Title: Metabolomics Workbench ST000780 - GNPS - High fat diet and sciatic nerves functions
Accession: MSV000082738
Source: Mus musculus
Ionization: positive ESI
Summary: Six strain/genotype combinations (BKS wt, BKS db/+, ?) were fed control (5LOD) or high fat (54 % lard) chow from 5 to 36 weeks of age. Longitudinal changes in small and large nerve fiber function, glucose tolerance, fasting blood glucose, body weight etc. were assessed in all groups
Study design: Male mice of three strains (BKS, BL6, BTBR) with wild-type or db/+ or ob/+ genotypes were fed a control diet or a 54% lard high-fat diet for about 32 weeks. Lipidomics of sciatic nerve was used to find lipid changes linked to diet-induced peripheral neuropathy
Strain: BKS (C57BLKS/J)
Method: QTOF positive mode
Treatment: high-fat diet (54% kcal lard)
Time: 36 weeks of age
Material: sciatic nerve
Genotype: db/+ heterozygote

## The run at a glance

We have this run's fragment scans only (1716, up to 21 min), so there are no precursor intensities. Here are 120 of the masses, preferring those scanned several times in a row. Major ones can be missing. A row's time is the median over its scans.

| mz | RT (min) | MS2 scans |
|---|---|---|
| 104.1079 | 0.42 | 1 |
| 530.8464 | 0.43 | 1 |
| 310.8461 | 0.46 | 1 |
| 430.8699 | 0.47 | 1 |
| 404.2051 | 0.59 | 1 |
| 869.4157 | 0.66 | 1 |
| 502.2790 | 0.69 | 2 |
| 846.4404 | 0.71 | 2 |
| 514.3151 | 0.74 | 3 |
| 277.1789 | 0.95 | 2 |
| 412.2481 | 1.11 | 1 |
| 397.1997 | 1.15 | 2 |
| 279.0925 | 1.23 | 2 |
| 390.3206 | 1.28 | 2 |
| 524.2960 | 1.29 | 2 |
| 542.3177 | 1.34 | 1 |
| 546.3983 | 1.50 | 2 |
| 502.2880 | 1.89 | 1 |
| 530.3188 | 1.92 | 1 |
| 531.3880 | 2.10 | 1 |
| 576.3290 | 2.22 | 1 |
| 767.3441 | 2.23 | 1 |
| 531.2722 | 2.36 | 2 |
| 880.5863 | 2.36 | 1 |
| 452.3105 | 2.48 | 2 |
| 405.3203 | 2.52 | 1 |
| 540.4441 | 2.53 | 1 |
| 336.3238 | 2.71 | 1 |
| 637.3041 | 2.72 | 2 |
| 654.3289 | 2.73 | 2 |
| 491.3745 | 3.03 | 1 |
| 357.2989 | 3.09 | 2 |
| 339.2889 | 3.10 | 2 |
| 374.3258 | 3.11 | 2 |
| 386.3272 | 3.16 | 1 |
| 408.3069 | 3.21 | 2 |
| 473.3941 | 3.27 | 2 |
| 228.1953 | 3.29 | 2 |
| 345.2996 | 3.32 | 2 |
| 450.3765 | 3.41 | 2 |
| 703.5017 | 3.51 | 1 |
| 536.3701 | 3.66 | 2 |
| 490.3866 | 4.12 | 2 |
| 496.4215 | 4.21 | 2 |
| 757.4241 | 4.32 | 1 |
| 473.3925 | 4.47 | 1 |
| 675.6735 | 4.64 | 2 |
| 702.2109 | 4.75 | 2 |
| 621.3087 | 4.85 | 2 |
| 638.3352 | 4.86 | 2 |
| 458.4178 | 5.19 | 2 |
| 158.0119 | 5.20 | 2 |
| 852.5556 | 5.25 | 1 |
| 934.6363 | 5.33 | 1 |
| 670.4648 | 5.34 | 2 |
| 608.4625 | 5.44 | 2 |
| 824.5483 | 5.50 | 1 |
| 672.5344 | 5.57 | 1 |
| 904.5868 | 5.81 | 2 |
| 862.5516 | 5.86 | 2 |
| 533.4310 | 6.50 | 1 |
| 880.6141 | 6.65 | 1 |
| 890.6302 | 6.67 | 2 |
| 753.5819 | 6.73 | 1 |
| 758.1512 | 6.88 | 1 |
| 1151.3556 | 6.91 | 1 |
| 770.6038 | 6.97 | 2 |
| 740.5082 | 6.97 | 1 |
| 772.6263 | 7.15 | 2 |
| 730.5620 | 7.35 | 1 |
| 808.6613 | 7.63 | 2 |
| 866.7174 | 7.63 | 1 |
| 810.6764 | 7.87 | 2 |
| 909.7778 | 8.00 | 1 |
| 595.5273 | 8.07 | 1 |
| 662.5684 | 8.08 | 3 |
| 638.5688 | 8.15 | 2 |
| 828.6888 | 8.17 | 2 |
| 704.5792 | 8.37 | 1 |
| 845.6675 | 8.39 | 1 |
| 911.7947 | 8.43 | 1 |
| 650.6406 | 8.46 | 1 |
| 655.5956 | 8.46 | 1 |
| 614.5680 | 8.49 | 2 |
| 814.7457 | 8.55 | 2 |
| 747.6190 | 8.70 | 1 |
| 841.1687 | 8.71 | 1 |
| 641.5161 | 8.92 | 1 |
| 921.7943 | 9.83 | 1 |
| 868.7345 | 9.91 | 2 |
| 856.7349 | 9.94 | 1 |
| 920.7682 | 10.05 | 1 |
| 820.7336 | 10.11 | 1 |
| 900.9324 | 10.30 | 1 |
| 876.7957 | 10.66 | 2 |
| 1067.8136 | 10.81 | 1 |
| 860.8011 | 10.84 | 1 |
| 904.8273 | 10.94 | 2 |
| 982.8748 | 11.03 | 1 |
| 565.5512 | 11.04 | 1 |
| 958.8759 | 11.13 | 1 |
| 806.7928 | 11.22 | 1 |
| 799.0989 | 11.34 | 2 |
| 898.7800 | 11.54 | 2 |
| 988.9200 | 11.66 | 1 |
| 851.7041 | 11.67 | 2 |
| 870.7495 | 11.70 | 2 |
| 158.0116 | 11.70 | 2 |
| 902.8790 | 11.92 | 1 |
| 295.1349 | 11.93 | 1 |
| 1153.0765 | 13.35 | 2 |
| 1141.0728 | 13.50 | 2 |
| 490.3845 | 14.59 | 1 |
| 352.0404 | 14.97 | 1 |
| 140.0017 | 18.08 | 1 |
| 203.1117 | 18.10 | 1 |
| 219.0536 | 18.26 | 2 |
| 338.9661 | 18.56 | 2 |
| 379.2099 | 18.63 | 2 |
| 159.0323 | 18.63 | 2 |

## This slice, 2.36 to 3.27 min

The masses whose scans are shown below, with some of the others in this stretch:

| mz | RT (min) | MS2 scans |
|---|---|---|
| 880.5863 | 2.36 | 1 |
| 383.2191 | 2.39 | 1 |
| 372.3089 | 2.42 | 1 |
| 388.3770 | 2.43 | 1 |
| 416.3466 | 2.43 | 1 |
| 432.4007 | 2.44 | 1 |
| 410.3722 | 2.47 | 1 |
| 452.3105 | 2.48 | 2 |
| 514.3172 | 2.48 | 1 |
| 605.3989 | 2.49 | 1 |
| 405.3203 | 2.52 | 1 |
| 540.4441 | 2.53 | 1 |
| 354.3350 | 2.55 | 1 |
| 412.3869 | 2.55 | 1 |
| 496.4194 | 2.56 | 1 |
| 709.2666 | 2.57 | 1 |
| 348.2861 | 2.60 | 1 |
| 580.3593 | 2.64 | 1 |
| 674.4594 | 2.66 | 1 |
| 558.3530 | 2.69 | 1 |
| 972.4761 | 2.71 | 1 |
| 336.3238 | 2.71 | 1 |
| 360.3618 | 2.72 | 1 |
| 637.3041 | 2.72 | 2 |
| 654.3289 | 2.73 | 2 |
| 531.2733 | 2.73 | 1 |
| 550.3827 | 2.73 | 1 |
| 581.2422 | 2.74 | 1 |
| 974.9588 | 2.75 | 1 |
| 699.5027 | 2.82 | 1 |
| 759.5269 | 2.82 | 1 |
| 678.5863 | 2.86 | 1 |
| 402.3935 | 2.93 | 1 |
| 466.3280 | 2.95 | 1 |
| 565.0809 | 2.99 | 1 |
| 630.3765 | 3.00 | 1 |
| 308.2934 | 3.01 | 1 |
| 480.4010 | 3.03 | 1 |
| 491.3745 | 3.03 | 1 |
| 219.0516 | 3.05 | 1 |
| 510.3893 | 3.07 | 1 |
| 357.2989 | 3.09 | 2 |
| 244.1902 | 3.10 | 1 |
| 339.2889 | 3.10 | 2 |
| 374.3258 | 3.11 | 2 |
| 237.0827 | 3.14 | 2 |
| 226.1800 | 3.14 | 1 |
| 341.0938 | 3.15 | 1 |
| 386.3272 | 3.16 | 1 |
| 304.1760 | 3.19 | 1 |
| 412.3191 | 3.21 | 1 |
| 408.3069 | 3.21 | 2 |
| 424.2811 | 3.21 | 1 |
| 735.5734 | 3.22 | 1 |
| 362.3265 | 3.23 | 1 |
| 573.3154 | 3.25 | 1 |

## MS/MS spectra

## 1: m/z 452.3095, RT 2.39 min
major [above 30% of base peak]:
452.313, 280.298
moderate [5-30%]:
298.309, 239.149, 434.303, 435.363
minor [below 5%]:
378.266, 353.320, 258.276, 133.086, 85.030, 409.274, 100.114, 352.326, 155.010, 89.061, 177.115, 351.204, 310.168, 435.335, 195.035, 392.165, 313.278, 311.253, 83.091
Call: [M+H]+ of LPE O-17:1, C22H46NO6P. (p = 0.91).
Peaks: 452.313 C22H47NO6P+ precursor; 434.303 C22H45NO5P+ (loss of H2O); 409.274 C20H42O6P+ (loss of C2H5N); 298.309 C19H40NO+ (loss of C3H7O5P); 280.298 C19H38N+ (loss of C3H9O6P); 155.010 C3H8O5P+

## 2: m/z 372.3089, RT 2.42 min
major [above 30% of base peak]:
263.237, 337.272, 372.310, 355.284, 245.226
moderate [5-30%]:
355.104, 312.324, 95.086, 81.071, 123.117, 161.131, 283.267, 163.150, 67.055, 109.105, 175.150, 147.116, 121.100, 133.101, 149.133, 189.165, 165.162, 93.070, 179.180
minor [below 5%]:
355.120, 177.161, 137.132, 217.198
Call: Composition C21H42NO4+; not identified further. (p = 1.00). Likely class: Fatty Acyls.
Peaks: 372.310 C21H42NO4+ precursor; 355.284 C21H39O4+ (loss of NH3); 337.272 C21H37O3+ (loss of H2O + NH3); 263.237 C18H31O+; 245.226 C18H29+; 189.165 C14H21+; 179.180 C13H23+ (loss of C8H19NO4); 149.133 C11H17+; 147.116 C11H15+; 137.132 C10H17+; 133.101 C10H13+; 123.117 C9H15+; 95.086 C7H11+; 93.070 C7H9+; 81.071 C6H9+; 67.055 C5H7+

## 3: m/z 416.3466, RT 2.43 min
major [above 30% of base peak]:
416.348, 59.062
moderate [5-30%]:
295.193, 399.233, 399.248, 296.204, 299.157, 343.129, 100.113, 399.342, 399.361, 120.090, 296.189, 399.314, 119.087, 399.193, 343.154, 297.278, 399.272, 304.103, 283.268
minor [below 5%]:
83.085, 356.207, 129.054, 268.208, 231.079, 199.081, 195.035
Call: By mass alone: 100.113 C6H14N+, 83.085 C6H11+.

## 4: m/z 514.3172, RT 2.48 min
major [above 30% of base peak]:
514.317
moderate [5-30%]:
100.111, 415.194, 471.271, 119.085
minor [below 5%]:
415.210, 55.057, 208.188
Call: By mass alone: 119.085 C9H11+, 100.111 C6H14N+.

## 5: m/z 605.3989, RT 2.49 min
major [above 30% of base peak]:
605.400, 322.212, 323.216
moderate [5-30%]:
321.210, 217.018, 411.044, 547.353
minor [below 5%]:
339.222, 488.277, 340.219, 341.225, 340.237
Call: Ion formula probably C30H62KO9+. Another ion of the same compound would help confirm this. (p = 0.74).
Peaks: 605.400 C30H62KO9+ precursor; 323.216 C21H32K+; 322.212 C19H30O4+•

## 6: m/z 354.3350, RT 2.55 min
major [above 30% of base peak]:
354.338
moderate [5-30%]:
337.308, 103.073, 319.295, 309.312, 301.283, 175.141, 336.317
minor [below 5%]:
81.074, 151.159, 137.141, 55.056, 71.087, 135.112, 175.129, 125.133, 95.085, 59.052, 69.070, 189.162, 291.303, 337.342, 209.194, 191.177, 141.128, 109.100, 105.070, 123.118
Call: Composition C22H44NO2+; not identified further.

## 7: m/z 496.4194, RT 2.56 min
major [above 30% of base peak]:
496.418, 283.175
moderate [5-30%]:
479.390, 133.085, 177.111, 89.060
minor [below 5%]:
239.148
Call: C26H58NO7+; most likely C26H54O7 as [M+NH4]+. No structure assigned. (p = 0.99). Likely class: Organooxygen compounds.
Peaks: 496.418 C26H58NO7+ precursor; 283.175 C12H27O7+

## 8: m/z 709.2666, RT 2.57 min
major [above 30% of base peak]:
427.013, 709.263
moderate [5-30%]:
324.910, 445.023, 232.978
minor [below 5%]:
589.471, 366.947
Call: Ranked ion formulas (unconfirmed): C27H50O19P+, score 0.14.

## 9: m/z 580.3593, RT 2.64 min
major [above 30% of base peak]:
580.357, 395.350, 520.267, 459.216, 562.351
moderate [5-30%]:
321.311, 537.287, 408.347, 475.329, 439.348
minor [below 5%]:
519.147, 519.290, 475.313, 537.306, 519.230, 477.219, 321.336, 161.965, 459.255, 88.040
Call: A weak lead: LPS 22:1, C28H54NO9P, [M+H]+.

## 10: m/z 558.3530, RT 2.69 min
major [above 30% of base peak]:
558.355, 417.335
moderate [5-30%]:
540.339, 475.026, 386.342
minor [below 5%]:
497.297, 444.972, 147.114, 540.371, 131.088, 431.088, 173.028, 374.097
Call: LPE 24:4, C29H52NO7P, [M+H]+; lysophosphatidylethanolamine by its class-specific fragments.
Peaks: 558.355 C29H53NO7P+ precursor; 417.335 C27H45O3+ (loss of C2H8NO4P); 386.342 C26H44NO+ (loss of C3H9O6P)

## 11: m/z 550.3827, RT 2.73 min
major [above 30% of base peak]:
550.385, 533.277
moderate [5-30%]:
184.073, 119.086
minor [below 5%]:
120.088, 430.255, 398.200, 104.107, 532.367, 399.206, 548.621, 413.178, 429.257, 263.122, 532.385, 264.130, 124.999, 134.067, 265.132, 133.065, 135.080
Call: Lipid: LPC 20:1 (C28H56NO7P, [M+H]+).
Peaks: 550.385 C28H57NO7P+ precursor; 184.073 C5H15NO4P+; 119.086 C9H11+; 104.107 C5H14NO+

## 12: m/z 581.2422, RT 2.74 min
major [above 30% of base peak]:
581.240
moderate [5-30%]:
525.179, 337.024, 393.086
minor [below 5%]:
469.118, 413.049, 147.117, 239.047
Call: Ranked ion formulas (unconfirmed): C25H41O15+, score 0.56. The first would be C25H40O15 as [M+H]+. If C25H41O15+: peaks explained: 525.179 C21H33O15+, 469.118 C17H25O15+, 393.086 C11H21O15+, 147.117 C11H15+.

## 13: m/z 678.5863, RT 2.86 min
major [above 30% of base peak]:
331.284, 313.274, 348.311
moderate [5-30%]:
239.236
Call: Ranked ion formulas (unconfirmed): C38H80NO8+, score 0.38.

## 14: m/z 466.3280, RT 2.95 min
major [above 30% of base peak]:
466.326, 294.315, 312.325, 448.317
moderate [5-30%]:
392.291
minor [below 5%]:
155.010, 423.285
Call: LPE O-18:1, C23H48NO6P, [M+H]+ (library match). Double-bond position and branching are not determined. Class: ether lysophosphatidylethanolamine.
Peaks: 466.326 C23H49NO6P+ precursor; 392.291 C20H43NO4P+ (loss of C3H6O2); 312.325 C20H42NO+ (loss of C3H7O5P); 294.315 C20H40N+ (loss of C3H9O6P); 155.010 C3H8O5P+

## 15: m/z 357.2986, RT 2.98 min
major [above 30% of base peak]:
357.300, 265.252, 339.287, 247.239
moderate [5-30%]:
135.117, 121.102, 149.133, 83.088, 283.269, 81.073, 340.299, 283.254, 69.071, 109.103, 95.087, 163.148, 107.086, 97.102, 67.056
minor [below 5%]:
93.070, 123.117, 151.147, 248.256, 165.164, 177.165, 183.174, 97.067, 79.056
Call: C21H40O4, seen as [M+H]+: MG 18:1.
Peaks: 357.300 C21H41O4+ precursor; 265.252 C18H33O+ (loss of C3H8O3); 177.165 C13H21+; 165.164 C12H21+ (loss of C9H20O4); 163.148 C12H19+; 151.147 C11H19+; 149.133 C11H17+; 135.117 C10H15+; 123.117 C9H15+; 121.102 C9H13+; 107.086 C8H11+; 97.102 C7H13+; 93.070 C7H9+; 69.071 C5H9+

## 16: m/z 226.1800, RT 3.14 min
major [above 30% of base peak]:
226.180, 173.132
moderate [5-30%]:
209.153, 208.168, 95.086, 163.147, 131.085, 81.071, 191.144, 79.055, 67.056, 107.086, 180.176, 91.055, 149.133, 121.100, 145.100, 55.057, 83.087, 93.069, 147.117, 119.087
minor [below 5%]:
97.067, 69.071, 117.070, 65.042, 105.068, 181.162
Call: Composition C13H24NO2+; not identified further. (p = 1.00).
Peaks: 226.180 C13H24NO2+ precursor; 209.153 C13H21O2+ (loss of NH3); 208.168 C13H22NO+ (loss of H2O); 191.144 C13H19O+ (loss of H2O + NH3); 180.176 C12H22N+ (loss of CH2O2); 173.132 C13H17+ (loss of 2 H2O + NH3); 163.147 C12H19+ (loss of CH5NO2); 149.133 C11H17+ (loss of C2H7NO2); 147.117 C11H15+; 145.100 C11H13+; 131.085 C10H11+; 119.087 C9H11+; 117.070 C9H9+; 107.086 C8H11+ (loss of C5H13NO2); 95.086 C7H11+ (loss of C6H13NO2); 93.069 C7H9+ (loss of C6H15NO2); 91.055 C7H7+; 81.071 C6H9+ (loss of C7H15NO2); 79.055 C6H7+ (loss of C7H17NO2); 69.071 C5H9+ (loss of C8H15NO2)

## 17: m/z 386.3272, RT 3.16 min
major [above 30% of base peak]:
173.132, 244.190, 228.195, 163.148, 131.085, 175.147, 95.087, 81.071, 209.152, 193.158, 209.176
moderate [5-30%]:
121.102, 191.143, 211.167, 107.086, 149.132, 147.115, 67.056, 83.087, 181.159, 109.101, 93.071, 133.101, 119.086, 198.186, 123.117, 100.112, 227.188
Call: By mass alone: 123.117 C9H15+, 121.102 C9H13+, 119.086 C9H11+, 109.101 C8H13+, 107.086 C8H11+, 100.112 C6H14N+, 95.087 C7H11+, 93.071 C7H9+, 83.087 C6H11+, 81.071 C6H9+. Ranked ion formulas (unconfirmed): C22H44NO4+, score 0.27.

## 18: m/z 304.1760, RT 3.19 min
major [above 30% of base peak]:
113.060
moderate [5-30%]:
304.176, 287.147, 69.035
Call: [M+NH4]+ of C14H22O6; a weak lead is C=C(C)C(=O)OCCOCCOCCOC(=O)C(=C)C or something close to it. (p = 0.52). Likely class: Carboxylic acids and derivatives.
Ranked candidates for C14H22O6 [M+NH4]+: 0.47 C=C(C)C(=O)OCCOCCOCCOC(=O)C(=C)C; 0.53 none of these
Peaks: 304.176 C14H26NO6+ precursor; 287.147 C14H23O6+ (loss of NH3); 113.060 C6H9O2+ (loss of C8H17NO4); 69.035 C4H5O+

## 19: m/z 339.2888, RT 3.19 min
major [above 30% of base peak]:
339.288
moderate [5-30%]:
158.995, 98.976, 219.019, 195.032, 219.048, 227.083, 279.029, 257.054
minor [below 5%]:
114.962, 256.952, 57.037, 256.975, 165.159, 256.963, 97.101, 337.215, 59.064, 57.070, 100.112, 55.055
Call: Ion formula probably C21H39O3+. Another ion of the same compound would help confirm this.

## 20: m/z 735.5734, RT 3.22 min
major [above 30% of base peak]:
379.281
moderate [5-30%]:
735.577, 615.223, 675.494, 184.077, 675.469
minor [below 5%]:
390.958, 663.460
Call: Probably MG 18:1, C21H40O4, as [2M+Na]+. Another ion of the same compound would help confirm this. (p = 0.82).
Peaks: 735.577 C42H80NaO8+ precursor; 379.281 C21H40NaO4+

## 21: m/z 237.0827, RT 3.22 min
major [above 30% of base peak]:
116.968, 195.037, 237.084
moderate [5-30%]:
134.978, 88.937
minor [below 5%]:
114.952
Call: Reads as inorganic or metal-containing ion. (p = 0.93)

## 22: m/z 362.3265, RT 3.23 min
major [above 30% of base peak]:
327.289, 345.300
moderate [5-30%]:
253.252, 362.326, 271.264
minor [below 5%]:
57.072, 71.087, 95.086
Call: Probably MG 17:0, C20H40O4, as [M+NH4]+. (p = 0.83).
Peaks: 362.326 C20H44NO4+ precursor; 345.300 C20H41O4+ (loss of NH3); 327.289 C20H39O3+ (loss of H2O + NH3); 271.264 C17H35O2+ (loss of C3H9NO2); 253.252 C17H33O+

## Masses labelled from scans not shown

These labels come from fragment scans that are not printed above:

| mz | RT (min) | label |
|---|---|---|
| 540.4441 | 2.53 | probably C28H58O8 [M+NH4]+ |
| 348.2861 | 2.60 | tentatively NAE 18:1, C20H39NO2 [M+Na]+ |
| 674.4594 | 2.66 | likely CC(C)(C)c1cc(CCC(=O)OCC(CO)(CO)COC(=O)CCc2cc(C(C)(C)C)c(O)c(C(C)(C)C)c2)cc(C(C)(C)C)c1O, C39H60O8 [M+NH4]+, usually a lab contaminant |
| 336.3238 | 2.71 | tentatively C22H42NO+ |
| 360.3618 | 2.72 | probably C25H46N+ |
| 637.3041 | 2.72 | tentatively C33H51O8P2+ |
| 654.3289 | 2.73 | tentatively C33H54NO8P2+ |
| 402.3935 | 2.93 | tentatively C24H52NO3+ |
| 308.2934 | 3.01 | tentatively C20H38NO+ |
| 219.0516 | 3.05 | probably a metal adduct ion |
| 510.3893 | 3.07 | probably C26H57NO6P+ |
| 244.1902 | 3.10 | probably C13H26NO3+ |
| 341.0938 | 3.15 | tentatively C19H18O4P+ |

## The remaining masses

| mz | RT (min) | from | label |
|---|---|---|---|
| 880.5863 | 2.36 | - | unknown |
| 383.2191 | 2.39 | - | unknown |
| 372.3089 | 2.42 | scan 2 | C21H42NO4+ |
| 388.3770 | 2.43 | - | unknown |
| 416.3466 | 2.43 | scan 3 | unknown |
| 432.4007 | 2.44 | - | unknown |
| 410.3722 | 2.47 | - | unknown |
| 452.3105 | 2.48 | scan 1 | LPE O-17:1, C22H46NO6P [M+H]+ |
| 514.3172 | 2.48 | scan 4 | unknown |
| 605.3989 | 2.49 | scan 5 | tentatively C30H62KO9+ |
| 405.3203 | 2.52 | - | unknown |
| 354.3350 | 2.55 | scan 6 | probably C22H44NO2+ |
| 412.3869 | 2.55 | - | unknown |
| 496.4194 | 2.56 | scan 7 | probably C26H54O7 [M+NH4]+ |
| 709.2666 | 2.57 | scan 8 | unknown |
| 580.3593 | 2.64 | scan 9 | tentatively LPS 22:1, C28H54NO9P [M+H]+ |
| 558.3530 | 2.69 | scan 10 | LPE 24:4, C29H52NO7P [M+H]+ |
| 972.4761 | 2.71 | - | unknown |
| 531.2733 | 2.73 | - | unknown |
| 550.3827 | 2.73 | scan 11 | LPC 20:1, C28H56NO7P [M+H]+ |
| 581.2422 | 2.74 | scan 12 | unknown |
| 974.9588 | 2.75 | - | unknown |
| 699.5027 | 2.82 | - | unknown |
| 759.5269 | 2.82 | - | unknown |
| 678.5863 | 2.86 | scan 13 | unknown |
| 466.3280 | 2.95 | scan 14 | putatively LPE O-18:1, C23H48NO6P [M+H]+ |
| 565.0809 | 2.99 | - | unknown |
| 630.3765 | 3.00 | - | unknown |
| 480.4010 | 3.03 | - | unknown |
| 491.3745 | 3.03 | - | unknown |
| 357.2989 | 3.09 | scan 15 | putatively MG 18:1, C21H40O4 [M+H]+ |
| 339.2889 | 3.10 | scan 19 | tentatively C21H39O3+ |
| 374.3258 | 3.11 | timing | probably [M+NH4]+ of the molecule that gives 357.2989 (putatively MG 18:1) |
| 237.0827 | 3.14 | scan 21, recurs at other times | probably an inorganic or metal-containing ion (perhaps background, or a peak's tail) |
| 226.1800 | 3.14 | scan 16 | C13H24NO2+ |
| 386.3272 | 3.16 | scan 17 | unknown |
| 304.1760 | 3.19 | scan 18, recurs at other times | tentatively C=C(C)C(=O)OCCOCCOCCOC(=O)C(=C)C or an isomer, C14H22O6 [M+NH4]+, usually a lab contaminant (perhaps background, or a peak's tail) |
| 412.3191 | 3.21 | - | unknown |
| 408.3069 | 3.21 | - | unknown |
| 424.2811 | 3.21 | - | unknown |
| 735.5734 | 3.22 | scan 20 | likely MG 18:1, C21H40O4 [2M+Na]+ |
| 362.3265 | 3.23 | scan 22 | likely MG 17:0, C20H40O4 [M+NH4]+ |
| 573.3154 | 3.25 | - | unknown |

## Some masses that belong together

- At 3.09 min, 2 masses probably come from one molecule, putatively MG 18:1 (C21H40O4): 357.2989 [M+H]+ and 374.3258 [M+NH4]+.